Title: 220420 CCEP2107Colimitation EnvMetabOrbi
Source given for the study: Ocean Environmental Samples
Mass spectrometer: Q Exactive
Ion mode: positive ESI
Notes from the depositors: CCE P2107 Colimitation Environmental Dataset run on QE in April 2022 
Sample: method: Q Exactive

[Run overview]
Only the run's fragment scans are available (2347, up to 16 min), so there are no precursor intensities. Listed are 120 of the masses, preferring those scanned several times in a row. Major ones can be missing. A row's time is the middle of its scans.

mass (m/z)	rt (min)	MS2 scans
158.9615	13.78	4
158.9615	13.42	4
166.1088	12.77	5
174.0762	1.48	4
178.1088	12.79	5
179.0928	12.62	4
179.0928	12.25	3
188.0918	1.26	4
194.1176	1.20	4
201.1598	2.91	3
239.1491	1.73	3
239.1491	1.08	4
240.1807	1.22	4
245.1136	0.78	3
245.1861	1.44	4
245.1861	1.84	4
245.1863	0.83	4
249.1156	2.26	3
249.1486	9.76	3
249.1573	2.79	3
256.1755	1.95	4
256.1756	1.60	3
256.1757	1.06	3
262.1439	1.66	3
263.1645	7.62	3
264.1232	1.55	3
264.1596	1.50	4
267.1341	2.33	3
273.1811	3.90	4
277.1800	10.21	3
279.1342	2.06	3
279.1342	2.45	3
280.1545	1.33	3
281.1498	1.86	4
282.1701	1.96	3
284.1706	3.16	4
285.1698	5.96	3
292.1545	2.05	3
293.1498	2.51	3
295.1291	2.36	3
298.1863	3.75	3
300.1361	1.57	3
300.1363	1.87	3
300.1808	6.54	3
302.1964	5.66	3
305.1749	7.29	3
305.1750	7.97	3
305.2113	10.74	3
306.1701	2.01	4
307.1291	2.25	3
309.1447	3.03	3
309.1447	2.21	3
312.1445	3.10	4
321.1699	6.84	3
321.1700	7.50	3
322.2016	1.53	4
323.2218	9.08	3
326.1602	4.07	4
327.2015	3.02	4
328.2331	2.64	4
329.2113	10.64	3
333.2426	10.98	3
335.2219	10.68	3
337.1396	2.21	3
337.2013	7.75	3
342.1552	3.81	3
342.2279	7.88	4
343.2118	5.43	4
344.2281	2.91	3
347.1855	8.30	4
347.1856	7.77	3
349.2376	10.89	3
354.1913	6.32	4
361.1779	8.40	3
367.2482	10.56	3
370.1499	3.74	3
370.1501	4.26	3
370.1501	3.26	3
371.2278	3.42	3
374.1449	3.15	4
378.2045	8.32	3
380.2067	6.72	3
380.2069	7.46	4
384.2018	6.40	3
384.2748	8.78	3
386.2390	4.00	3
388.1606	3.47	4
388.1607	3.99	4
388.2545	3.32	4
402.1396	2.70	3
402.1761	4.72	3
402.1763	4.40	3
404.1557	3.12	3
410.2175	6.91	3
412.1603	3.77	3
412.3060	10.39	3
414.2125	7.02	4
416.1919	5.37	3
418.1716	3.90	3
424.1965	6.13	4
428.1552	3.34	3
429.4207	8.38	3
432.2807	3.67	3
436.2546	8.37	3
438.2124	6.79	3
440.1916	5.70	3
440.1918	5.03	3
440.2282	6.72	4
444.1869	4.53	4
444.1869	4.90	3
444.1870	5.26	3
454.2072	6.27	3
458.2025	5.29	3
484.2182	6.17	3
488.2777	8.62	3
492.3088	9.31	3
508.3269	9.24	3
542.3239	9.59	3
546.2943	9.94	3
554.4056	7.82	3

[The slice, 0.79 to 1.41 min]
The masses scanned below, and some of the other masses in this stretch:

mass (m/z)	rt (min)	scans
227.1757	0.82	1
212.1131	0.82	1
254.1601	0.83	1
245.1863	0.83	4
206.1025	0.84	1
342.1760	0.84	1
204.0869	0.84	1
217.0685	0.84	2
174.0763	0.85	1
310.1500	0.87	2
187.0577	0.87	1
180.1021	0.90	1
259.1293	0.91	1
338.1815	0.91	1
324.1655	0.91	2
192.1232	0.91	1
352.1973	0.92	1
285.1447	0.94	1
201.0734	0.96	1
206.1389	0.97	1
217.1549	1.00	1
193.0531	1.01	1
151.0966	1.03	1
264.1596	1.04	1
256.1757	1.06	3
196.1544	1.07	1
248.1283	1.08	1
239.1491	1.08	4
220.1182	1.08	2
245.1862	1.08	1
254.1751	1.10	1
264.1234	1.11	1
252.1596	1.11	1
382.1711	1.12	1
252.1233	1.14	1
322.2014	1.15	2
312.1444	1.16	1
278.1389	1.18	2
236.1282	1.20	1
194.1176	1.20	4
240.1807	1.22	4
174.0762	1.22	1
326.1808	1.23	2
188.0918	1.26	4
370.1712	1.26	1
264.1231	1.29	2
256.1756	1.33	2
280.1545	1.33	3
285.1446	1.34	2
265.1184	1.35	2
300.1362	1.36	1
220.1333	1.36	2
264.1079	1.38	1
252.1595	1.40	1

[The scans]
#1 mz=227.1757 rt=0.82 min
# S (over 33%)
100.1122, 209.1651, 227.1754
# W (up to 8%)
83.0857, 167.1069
The ion is C12H23N2O2+.
Peak assignments: m/z 83.0857 C6H11+ | m/z 100.1122 C6H14N+ | m/z 167.1069 C10H15O2+ | m/z 209.1651 C12H21N2O+ | m/z 227.1754 precursor

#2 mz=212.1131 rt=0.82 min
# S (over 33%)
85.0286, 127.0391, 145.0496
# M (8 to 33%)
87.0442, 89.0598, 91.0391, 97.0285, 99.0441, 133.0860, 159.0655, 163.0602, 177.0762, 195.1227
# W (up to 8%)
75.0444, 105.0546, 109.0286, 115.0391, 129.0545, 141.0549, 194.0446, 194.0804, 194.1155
Likely formula C7H14O6 ([M+NH4]+, ion C7H18NO6+).
Peak assignments: m/z 85.0286 C4H5O2+ | m/z 87.0442 C4H7O2+ | m/z 89.0598 C4H9O2+ | m/z 91.0391 C3H7O3+ | m/z 97.0285 C5H5O2+ | m/z 99.0441 C5H7O2+ | m/z 105.0546 C4H9O3+ | m/z 109.0286 C6H5O2+ | m/z 115.0391 C5H7O3+ | m/z 127.0391 C6H7O3+ | m/z 129.0545 C6H9O3+ | m/z 133.0860 C6H13O3+ | m/z 141.0549 C7H9O3+ | m/z 145.0496 C6H9O4+ | m/z 159.0655 C7H11O4+ | m/z 163.0602 C6H11O5+ | m/z 177.0762 C7H13O5+
Possible structures for C7H14O6 [M+NH4]+ (probability): Methyl beta-galactoside, COC1OC(CO)C(O)C(O)C1O, p=0.49 | 1-(5-hydroxy-4-methoxy-1,3-dioxan-2-yl)ethane-1,2-diol, COC1OC(C(O)CO)OCC1O, p=0.11 | other, p=0.40

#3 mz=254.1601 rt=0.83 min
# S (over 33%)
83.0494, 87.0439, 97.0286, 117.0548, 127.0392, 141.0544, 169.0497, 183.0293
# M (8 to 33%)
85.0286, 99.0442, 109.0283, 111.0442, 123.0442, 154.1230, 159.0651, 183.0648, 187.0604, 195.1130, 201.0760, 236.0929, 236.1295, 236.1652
Best ion formula, uncertain: C10H24NO6+. The call may need more than this one scan.
Peak assignments: m/z 83.0494 C5H7O+ | m/z 85.0286 C4H5O2+ | m/z 87.0439 C4H7O2+ | m/z 97.0286 C5H5O2+ | m/z 99.0442 C5H7O2+ | m/z 109.0283 C6H5O2+ | m/z 111.0442 C6H7O2+ | m/z 117.0548 C5H9O3+ | m/z 123.0442 C7H7O2+ | m/z 127.0392 C6H7O3+ | m/z 141.0544 C7H9O3+ | m/z 154.1230 C9H16NO+ | m/z 159.0651 C7H11O4+

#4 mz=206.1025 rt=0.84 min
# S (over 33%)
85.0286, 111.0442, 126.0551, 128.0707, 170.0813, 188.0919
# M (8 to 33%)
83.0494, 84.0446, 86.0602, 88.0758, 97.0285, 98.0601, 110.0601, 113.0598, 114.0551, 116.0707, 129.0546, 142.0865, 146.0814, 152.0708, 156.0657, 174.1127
Likely formula C8H15NO5 ([M+H]+, ion C8H16NO5+).
Peak assignments: m/z 83.0494 C5H7O+ | m/z 84.0446 C4H6NO+ | m/z 85.0286 C4H5O2+ | m/z 86.0602 C4H8NO+ | m/z 88.0758 C4H10NO+ | m/z 97.0285 C5H5O2+ | m/z 98.0601 C5H8NO+ | m/z 110.0601 C6H8NO+ | m/z 111.0442 C6H7O2+ | m/z 113.0598 C6H9O2+ | m/z 114.0551 C5H8NO2+ | m/z 116.0707 C5H10NO2+ | m/z 126.0551 C6H8NO2+ | m/z 128.0707 C6H10NO2+ | m/z 129.0546 C6H9O3+ | m/z 142.0865 C7H12NO2+ | m/z 146.0814 C6H12NO3+ | m/z 152.0708 C8H10NO2+ | m/z 156.0657 C7H10NO3+ | m/z 170.0813 C8H12NO3+ | m/z 188.0919 C8H14NO4+

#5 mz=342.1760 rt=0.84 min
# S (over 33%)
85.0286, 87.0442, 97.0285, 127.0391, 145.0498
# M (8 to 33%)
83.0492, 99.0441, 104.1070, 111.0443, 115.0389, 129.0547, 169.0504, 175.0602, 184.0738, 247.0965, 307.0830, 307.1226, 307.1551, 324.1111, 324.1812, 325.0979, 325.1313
The ion is C13H28NO9+.
Peak assignments: m/z 83.0492 C5H7O+ | m/z 85.0286 C4H5O2+ | m/z 87.0442 C4H7O2+ | m/z 97.0285 C5H5O2+ | m/z 99.0441 C5H7O2+ | m/z 111.0443 C6H7O2+ | m/z 115.0389 C5H7O3+ | m/z 127.0391 C6H7O3+ | m/z 129.0547 C6H9O3+ | m/z 145.0498 C6H9O4+ | m/z 169.0504 C8H9O4+ | m/z 175.0602 C7H11O5+

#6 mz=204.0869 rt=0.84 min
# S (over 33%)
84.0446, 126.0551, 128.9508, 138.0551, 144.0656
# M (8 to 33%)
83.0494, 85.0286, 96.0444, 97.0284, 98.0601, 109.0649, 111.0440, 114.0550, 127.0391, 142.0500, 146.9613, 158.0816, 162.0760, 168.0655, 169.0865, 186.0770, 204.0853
The ion is C8H14NO5+.
Peak assignments: m/z 83.0494 C5H7O+ | m/z 84.0446 C4H6NO+ | m/z 85.0286 C4H5O2+ | m/z 96.0444 C5H6NO+ | m/z 97.0284 C5H5O2+ | m/z 98.0601 C5H8NO+ | m/z 109.0649 C7H9O+ | m/z 111.0440 C6H7O2+ | m/z 114.0550 C5H8NO2+ | m/z 126.0551 C6H8NO2+ | m/z 127.0391 C6H7O3+ | m/z 138.0551 C7H8NO2+ | m/z 142.0500 C6H8NO3+ | m/z 144.0656 C6H10NO3+ | m/z 158.0816 C7H12NO3+ | m/z 162.0760 C6H12NO4+ | m/z 168.0655 C8H10NO3+ | m/z 186.0770 C8H12NO4+ | m/z 204.0853 precursor

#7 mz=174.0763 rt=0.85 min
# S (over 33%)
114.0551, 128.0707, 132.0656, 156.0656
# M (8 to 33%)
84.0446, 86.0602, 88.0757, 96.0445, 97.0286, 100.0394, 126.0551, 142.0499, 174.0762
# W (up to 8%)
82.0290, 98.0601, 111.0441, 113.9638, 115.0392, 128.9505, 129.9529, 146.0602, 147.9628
Likely formula C7H11NO4 ([M+H]+, ion C7H12NO4+).
Peak assignments: m/z 84.0446 C4H6NO+ | m/z 86.0602 C4H8NO+ | m/z 88.0757 C4H10NO+ | m/z 96.0445 C5H6NO+ | m/z 97.0286 C5H5O2+ | m/z 98.0601 C5H8NO+ | m/z 100.0394 C4H6NO2+ | m/z 111.0441 C6H7O2+ | m/z 114.0551 C5H8NO2+ | m/z 115.0392 C5H7O3+ | m/z 126.0551 C6H8NO2+ | m/z 128.0707 C6H10NO2+ | m/z 132.0656 C5H10NO3+ | m/z 142.0499 C6H8NO3+ | m/z 156.0656 C7H10NO3+ | m/z 174.0762 precursor

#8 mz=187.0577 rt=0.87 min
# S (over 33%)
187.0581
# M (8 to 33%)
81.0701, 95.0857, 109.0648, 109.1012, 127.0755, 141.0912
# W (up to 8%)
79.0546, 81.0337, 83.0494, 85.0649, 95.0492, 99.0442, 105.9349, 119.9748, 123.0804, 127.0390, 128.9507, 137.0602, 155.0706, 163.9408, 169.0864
Best ion formula, uncertain: C6H12NaO5+.

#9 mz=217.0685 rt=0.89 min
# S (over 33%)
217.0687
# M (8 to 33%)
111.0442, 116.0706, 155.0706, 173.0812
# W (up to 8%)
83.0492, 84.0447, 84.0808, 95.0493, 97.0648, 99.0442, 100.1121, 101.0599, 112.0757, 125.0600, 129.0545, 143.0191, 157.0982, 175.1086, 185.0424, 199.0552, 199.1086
Elutes with scan 2, and together they fit one molecule, C7H14O6, as [M+NH4]+ there and [M+Na]+ here. From this scan alone: Mass differences fit CH4O to 185.0424. By mass alone: 112.0757 C6H10NO+, 101.0599 C5H9O2+, 84.0447 C4H6NO+. Possible markers: 84.0447 (glutamate or glutamine fragment).

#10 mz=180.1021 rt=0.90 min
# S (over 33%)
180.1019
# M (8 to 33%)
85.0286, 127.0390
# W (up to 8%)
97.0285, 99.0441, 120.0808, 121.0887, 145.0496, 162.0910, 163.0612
By mass alone: 162.0910 C10H12NO+, 99.0441 C5H7O2+, 97.0285 C5H5O2+, 85.0286 C4H5O2+.

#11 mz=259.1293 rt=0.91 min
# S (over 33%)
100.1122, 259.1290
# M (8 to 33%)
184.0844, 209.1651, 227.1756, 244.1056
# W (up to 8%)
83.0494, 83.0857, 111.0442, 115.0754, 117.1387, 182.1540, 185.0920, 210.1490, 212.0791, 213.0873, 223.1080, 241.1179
Likely formula C11H18N2O5 ([M+H]+, ion C11H19N2O5+).
Peak assignments: m/z 100.1122 C6H14N+ | m/z 111.0442 C6H7O2+ | m/z 184.0844 C8H12N2O3+• | m/z 213.0873 C9H13N2O4+ | m/z 223.1080 C11H15N2O3+ | m/z 244.1056 C10H16N2O5+• | m/z 259.1290 precursor
Possible structures for C11H18N2O5 [M+H]+ (probability): COC1=C(NC=C(O)CO)CC(O)(CO)CC1=N (in silico), p=0.07 | aplysiapalythine C, CN=C1CC(O)(CO)CC(NCC(=O)O)=C1OC, p=0.04 | other, p=0.89

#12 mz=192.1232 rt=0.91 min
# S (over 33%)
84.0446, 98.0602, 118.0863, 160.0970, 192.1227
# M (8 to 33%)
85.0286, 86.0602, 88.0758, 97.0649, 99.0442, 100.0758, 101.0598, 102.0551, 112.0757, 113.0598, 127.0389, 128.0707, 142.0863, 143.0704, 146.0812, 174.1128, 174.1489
The ion is C8H18NO4+.
Peak assignments: m/z 84.0446 C4H6NO+ | m/z 85.0286 C4H5O2+ | m/z 86.0602 C4H8NO+ | m/z 88.0758 C4H10NO+ | m/z 97.0649 C6H9O+ | m/z 98.0602 C5H8NO+ | m/z 99.0442 C5H7O2+ | m/z 100.0758 C5H10NO+ | m/z 101.0598 C5H9O2+ | m/z 102.0551 C4H8NO2+ | m/z 112.0757 C6H10NO+ | m/z 113.0598 C6H9O2+ | m/z 118.0863 C5H12NO2+ | m/z 128.0707 C6H10NO2+ | m/z 142.0863 C7H12NO2+ | m/z 143.0704 C7H11O3+ | m/z 146.0812 C6H12NO3+ | m/z 160.0970 C7H14NO3+ | m/z 174.1128 C8H16NO3+ | m/z 192.1227 precursor

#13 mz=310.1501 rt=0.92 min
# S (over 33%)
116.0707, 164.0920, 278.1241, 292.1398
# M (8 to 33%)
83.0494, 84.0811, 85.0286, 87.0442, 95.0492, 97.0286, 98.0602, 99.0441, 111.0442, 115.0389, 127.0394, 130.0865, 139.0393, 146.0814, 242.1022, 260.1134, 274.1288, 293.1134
The ion is C12H24NO8+.
Peak assignments: m/z 83.0494 C5H7O+ | m/z 84.0811 C5H10N+ | m/z 85.0286 C4H5O2+ | m/z 87.0442 C4H7O2+ | m/z 95.0492 C6H7O+ | m/z 97.0286 C5H5O2+ | m/z 98.0602 C5H8NO+ | m/z 99.0441 C5H7O2+ | m/z 111.0442 C6H7O2+ | m/z 115.0389 C5H7O3+ | m/z 116.0707 C5H10NO2+ | m/z 127.0394 C6H7O3+ | m/z 130.0865 C6H12NO2+ | m/z 139.0393 C7H7O3+ | m/z 146.0814 C6H12NO3+ | m/z 164.0920 C6H14NO4+ | m/z 242.1022 C11H16NO5+ | m/z 260.1134 C11H18NO6+ | m/z 274.1288 C12H20NO6+ | m/z 278.1241 C11H20NO7+ | m/z 292.1398 C12H22NO7+

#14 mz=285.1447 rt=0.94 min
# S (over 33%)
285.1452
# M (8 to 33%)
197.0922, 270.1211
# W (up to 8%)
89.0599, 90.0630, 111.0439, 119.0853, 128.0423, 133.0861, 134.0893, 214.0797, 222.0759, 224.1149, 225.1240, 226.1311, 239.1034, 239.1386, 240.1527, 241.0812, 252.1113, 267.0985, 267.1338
Likely formula C13H20N2O5 ([M+H]+, ion C13H21N2O5+). Class: Carboxylic acids and derivatives.
Peak assignments: m/z 89.0599 C4H9O2+ | m/z 111.0439 C6H7O2+ | m/z 119.0853 C9H11+ | m/z 133.0861 C6H13O3+ | m/z 197.0922 C9H13N2O3+ | m/z 222.0759 C11H12NO4+ | m/z 224.1149 C11H16N2O3+• | m/z 225.1240 C11H17N2O3+ | m/z 226.1311 C11H18N2O3+• | m/z 239.1034 C11H15N2O4+ | m/z 239.1386 C12H19N2O3+ | m/z 241.0812 C10H13N2O5+ | m/z 252.1113 C12H16N2O4+• | m/z 267.1338 C13H19N2O4+ | m/z 270.1211 C12H18N2O5+• | m/z 285.1452 precursor
Possible structures for C13H20N2O5 [M+H]+ (probability): Palythene, CC=CNC1=C(OC)C(=NCC(=O)O)CC(O)(CO)C1, p=0.18 | other, p=0.82

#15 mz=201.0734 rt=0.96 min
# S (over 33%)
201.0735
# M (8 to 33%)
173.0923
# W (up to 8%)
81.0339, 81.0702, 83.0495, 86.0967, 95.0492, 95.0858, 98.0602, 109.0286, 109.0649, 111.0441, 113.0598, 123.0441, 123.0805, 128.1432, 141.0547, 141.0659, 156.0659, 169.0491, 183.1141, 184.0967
By mass alone: 156.0659 C7H10NO3+, 141.0659 C6H9N2O2+, 98.0602 C5H8NO+.

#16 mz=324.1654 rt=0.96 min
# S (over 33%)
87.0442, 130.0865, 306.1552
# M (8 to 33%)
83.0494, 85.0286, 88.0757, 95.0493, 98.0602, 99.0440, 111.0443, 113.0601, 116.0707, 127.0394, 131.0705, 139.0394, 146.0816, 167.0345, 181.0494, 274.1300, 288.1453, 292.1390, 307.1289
Likely formula C13H25NO8 ([M+H]+, ion C13H26NO8+).
Peak assignments: m/z 83.0494 C5H7O+ | m/z 85.0286 C4H5O2+ | m/z 87.0442 C4H7O2+ | m/z 88.0757 C4H10NO+ | m/z 95.0493 C6H7O+ | m/z 98.0602 C5H8NO+ | m/z 99.0440 C5H7O2+ | m/z 111.0443 C6H7O2+ | m/z 113.0601 C6H9O2+ | m/z 116.0707 C5H10NO2+ | m/z 127.0394 C6H7O3+ | m/z 130.0865 C6H12NO2+ | m/z 131.0705 C6H11O3+ | m/z 139.0394 C7H7O3+ | m/z 146.0816 C6H12NO3+ | m/z 167.0345 C8H7O4+ | m/z 288.1453 C13H22NO6+ | m/z 292.1390 C12H22NO7+ | m/z 306.1552 C13H24NO7+

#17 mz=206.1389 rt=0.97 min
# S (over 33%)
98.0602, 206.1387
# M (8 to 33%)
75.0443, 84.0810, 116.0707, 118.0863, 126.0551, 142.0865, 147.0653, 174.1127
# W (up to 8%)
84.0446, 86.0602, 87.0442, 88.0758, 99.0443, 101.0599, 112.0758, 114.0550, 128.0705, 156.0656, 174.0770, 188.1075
The ion is C9H20NO4+.
Peak assignments: m/z 75.0443 C3H7O2+ | m/z 84.0446 C4H6NO+ | m/z 84.0810 C5H10N+ | m/z 86.0602 C4H8NO+ | m/z 87.0442 C4H7O2+ | m/z 88.0758 C4H10NO+ | m/z 98.0602 C5H8NO+ | m/z 99.0443 C5H7O2+ | m/z 101.0599 C5H9O2+ | m/z 112.0758 C6H10NO+ | m/z 116.0707 C5H10NO2+ | m/z 118.0863 C5H12NO2+ | m/z 126.0551 C6H8NO2+ | m/z 128.0705 C6H10NO2+ | m/z 142.0865 C7H12NO2+ | m/z 147.0653 C6H11O4+ | m/z 174.1127 C8H16NO3+ | m/z 206.1387 precursor

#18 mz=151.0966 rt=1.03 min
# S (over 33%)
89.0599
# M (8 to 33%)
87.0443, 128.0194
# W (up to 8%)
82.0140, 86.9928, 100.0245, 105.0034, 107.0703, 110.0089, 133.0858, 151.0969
[M+H]+ of C6H14O4, probably Triethylene glycol, OCCOCCOCCO.
Peak assignments: m/z 87.0443 C4H7O2+ | m/z 89.0599 C4H9O2+ | m/z 151.0969 precursor
Possible structures for C6H14O4 [M+H]+ (probability): Triethylene glycol, OCCOCCOCCO, p=0.80 | other, p=0.20

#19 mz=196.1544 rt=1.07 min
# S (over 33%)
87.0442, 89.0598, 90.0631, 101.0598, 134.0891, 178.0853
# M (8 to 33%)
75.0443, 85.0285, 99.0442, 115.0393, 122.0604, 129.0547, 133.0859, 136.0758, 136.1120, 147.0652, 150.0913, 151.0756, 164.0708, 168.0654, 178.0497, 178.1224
Best ion formula, uncertain: C8H22NO4+.

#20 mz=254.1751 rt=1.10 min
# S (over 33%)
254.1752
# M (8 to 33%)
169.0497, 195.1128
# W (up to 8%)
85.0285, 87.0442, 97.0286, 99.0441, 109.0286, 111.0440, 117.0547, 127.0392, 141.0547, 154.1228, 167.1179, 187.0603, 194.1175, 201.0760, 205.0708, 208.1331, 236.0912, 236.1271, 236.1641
The ion is C14H24NO3+. This ion alone may not settle the call.
Peak assignments: m/z 85.0285 C4H5O2+ | m/z 87.0442 C4H7O2+ | m/z 97.0286 C5H5O2+ | m/z 99.0441 C5H7O2+ | m/z 109.0286 C6H5O2+ | m/z 111.0440 C6H7O2+ | m/z 117.0547 C5H9O3+ | m/z 127.0392 C6H7O3+ | m/z 141.0547 C7H9O3+ | m/z 154.1228 C9H16NO+ | m/z 194.1175 C11H16NO2+ | m/z 208.1331 C12H18NO2+ | m/z 236.1641 C14H22NO2+ | m/z 254.1752 precursor

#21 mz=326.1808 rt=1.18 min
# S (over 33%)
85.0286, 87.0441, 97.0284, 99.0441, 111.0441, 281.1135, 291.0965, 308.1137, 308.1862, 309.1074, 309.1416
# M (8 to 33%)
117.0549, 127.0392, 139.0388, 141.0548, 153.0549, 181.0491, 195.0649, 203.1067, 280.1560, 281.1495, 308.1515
By mass alone: 117.0549 C5H9O3+, 111.0441 C6H7O2+, 99.0441 C5H7O2+, 97.0284 C5H5O2+, 87.0441 C4H7O2+, 85.0286 C4H5O2+.

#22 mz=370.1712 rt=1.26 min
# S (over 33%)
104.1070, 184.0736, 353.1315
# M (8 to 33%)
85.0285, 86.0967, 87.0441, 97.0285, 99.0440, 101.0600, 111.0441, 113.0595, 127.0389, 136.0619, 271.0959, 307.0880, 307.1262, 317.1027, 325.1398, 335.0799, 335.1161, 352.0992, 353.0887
By mass alone: 136.0619 C5H6N5+, 127.0389 C6H7O3+, 113.0595 C6H9O2+, 111.0441 C6H7O2+, 104.1070 C5H14NO+, 101.0600 C5H9O2+, 99.0440 C5H7O2+, 97.0285 C5H5O2+, 87.0441 C4H7O2+, 86.0967 C5H12N+, 85.0285 C4H5O2+. Possible markers: 136.0619 (protonated adenine), 104.1070 (choline).

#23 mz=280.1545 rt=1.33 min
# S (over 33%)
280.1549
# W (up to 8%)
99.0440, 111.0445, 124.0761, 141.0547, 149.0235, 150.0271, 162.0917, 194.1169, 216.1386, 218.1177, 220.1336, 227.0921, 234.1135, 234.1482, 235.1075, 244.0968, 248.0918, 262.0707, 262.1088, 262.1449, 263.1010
Best ion formula, uncertain: C15H22NO4+.
Peak assignments: m/z 99.0440 C5H7O2+ | m/z 111.0445 C6H7O2+ | m/z 124.0761 C7H10NO+ | m/z 141.0547 C7H9O3+ | m/z 149.0235 C8H5O3+ | m/z 162.0917 C10H12NO+ | m/z 194.1169 C11H16NO2+ | m/z 216.1386 C14H18NO+ | m/z 218.1177 C13H16NO2+ | m/z 220.1336 C13H18NO2+ | m/z 234.1135 C13H16NO3+ | m/z 234.1482 C14H20NO2+ | m/z 262.1449 C15H20NO3+ | m/z 280.1549 precursor

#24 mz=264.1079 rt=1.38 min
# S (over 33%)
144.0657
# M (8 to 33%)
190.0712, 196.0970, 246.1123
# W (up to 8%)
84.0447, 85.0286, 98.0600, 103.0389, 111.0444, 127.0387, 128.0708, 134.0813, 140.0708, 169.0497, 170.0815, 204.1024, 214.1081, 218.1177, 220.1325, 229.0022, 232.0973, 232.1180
Likely formula C10H17NO7 ([M+H]+, ion C10H18NO7+).
Peak assignments: m/z 127.0387 C6H7O3+ | m/z 144.0657 C6H10NO3+ | m/z 190.0712 C7H12NO5+
Possible structures for C10H17NO7 [M+H]+ (probability): CC(O)C(NC(CCCC(=O)O)C(=O)O)C(=O)O, p=0.09 | 2-acetamido-5-(2,3-dihydroxypropoxy)-5-oxopentanoic acid, CC(=O)NC(CCC(=O)OCC(O)CO)C(=O)O, p=0.08 | other, p=0.83

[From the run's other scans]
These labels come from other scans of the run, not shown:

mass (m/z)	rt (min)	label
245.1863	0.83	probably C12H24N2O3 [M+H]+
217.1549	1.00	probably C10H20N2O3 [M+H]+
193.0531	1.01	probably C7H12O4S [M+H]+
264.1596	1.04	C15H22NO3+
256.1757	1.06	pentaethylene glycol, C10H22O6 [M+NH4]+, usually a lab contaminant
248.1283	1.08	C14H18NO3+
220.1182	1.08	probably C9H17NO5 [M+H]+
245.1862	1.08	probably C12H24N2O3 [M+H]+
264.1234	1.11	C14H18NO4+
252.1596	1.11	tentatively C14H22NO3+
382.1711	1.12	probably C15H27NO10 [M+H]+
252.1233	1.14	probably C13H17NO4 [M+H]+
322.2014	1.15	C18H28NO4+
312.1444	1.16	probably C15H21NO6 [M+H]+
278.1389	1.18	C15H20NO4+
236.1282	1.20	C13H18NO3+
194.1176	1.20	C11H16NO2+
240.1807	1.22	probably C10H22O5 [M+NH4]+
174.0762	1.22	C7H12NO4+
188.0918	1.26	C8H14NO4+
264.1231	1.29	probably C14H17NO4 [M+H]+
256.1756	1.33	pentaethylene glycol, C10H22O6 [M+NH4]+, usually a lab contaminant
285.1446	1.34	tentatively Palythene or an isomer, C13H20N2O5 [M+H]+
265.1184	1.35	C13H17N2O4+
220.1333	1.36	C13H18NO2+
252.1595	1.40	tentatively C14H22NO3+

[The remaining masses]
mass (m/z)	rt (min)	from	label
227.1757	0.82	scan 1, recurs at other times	C12H23N2O2+ (perhaps background, or a peak's tail)
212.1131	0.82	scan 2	probably C7H14O6 [M+NH4]+
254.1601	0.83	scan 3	tentatively C10H24NO6+
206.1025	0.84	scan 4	probably C8H15NO5 [M+H]+
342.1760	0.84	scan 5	C13H28NO9+
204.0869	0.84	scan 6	C8H14NO5+
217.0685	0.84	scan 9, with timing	probably [M+Na]+ of the molecule that gives 212.1131 (C7H14O6)
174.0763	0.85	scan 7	probably C7H11NO4 [M+H]+
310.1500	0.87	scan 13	C12H24NO8+
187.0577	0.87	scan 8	tentatively C6H12NaO5+
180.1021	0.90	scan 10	unknown
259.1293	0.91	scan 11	probably C11H18N2O5 [M+H]+
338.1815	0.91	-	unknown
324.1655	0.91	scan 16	probably C13H25NO8 [M+H]+
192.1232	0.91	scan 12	C8H18NO4+
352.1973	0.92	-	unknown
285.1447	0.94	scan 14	probably C13H20N2O5 [M+H]+
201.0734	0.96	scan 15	unknown
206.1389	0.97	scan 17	C9H20NO4+
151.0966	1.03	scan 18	likely Triethylene glycol, C6H14O4 [M+H]+, usually a lab contaminant
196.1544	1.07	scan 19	tentatively C8H22NO4+
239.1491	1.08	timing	probably [M+H]+ of the molecule that gives 256.1757 (pentaethylene glycol), usually a lab contaminant
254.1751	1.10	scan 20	probably C14H24NO3+
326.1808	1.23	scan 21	unknown
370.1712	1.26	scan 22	unknown
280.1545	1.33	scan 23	tentatively C15H22NO4+
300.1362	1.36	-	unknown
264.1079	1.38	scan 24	probably C10H17NO7 [M+H]+

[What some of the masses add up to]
- At 0.82 min, 2 masses probably come from one molecule, C7H14O6: 212.1131 [M+NH4]+ and 217.0685 [M+Na]+.
- At 1.06 min, 2 masses probably come from one molecule, pentaethylene glycol (C10H22O6), usually a lab contaminant: 256.1757 [M+NH4]+ and 239.1491 [M+H]+.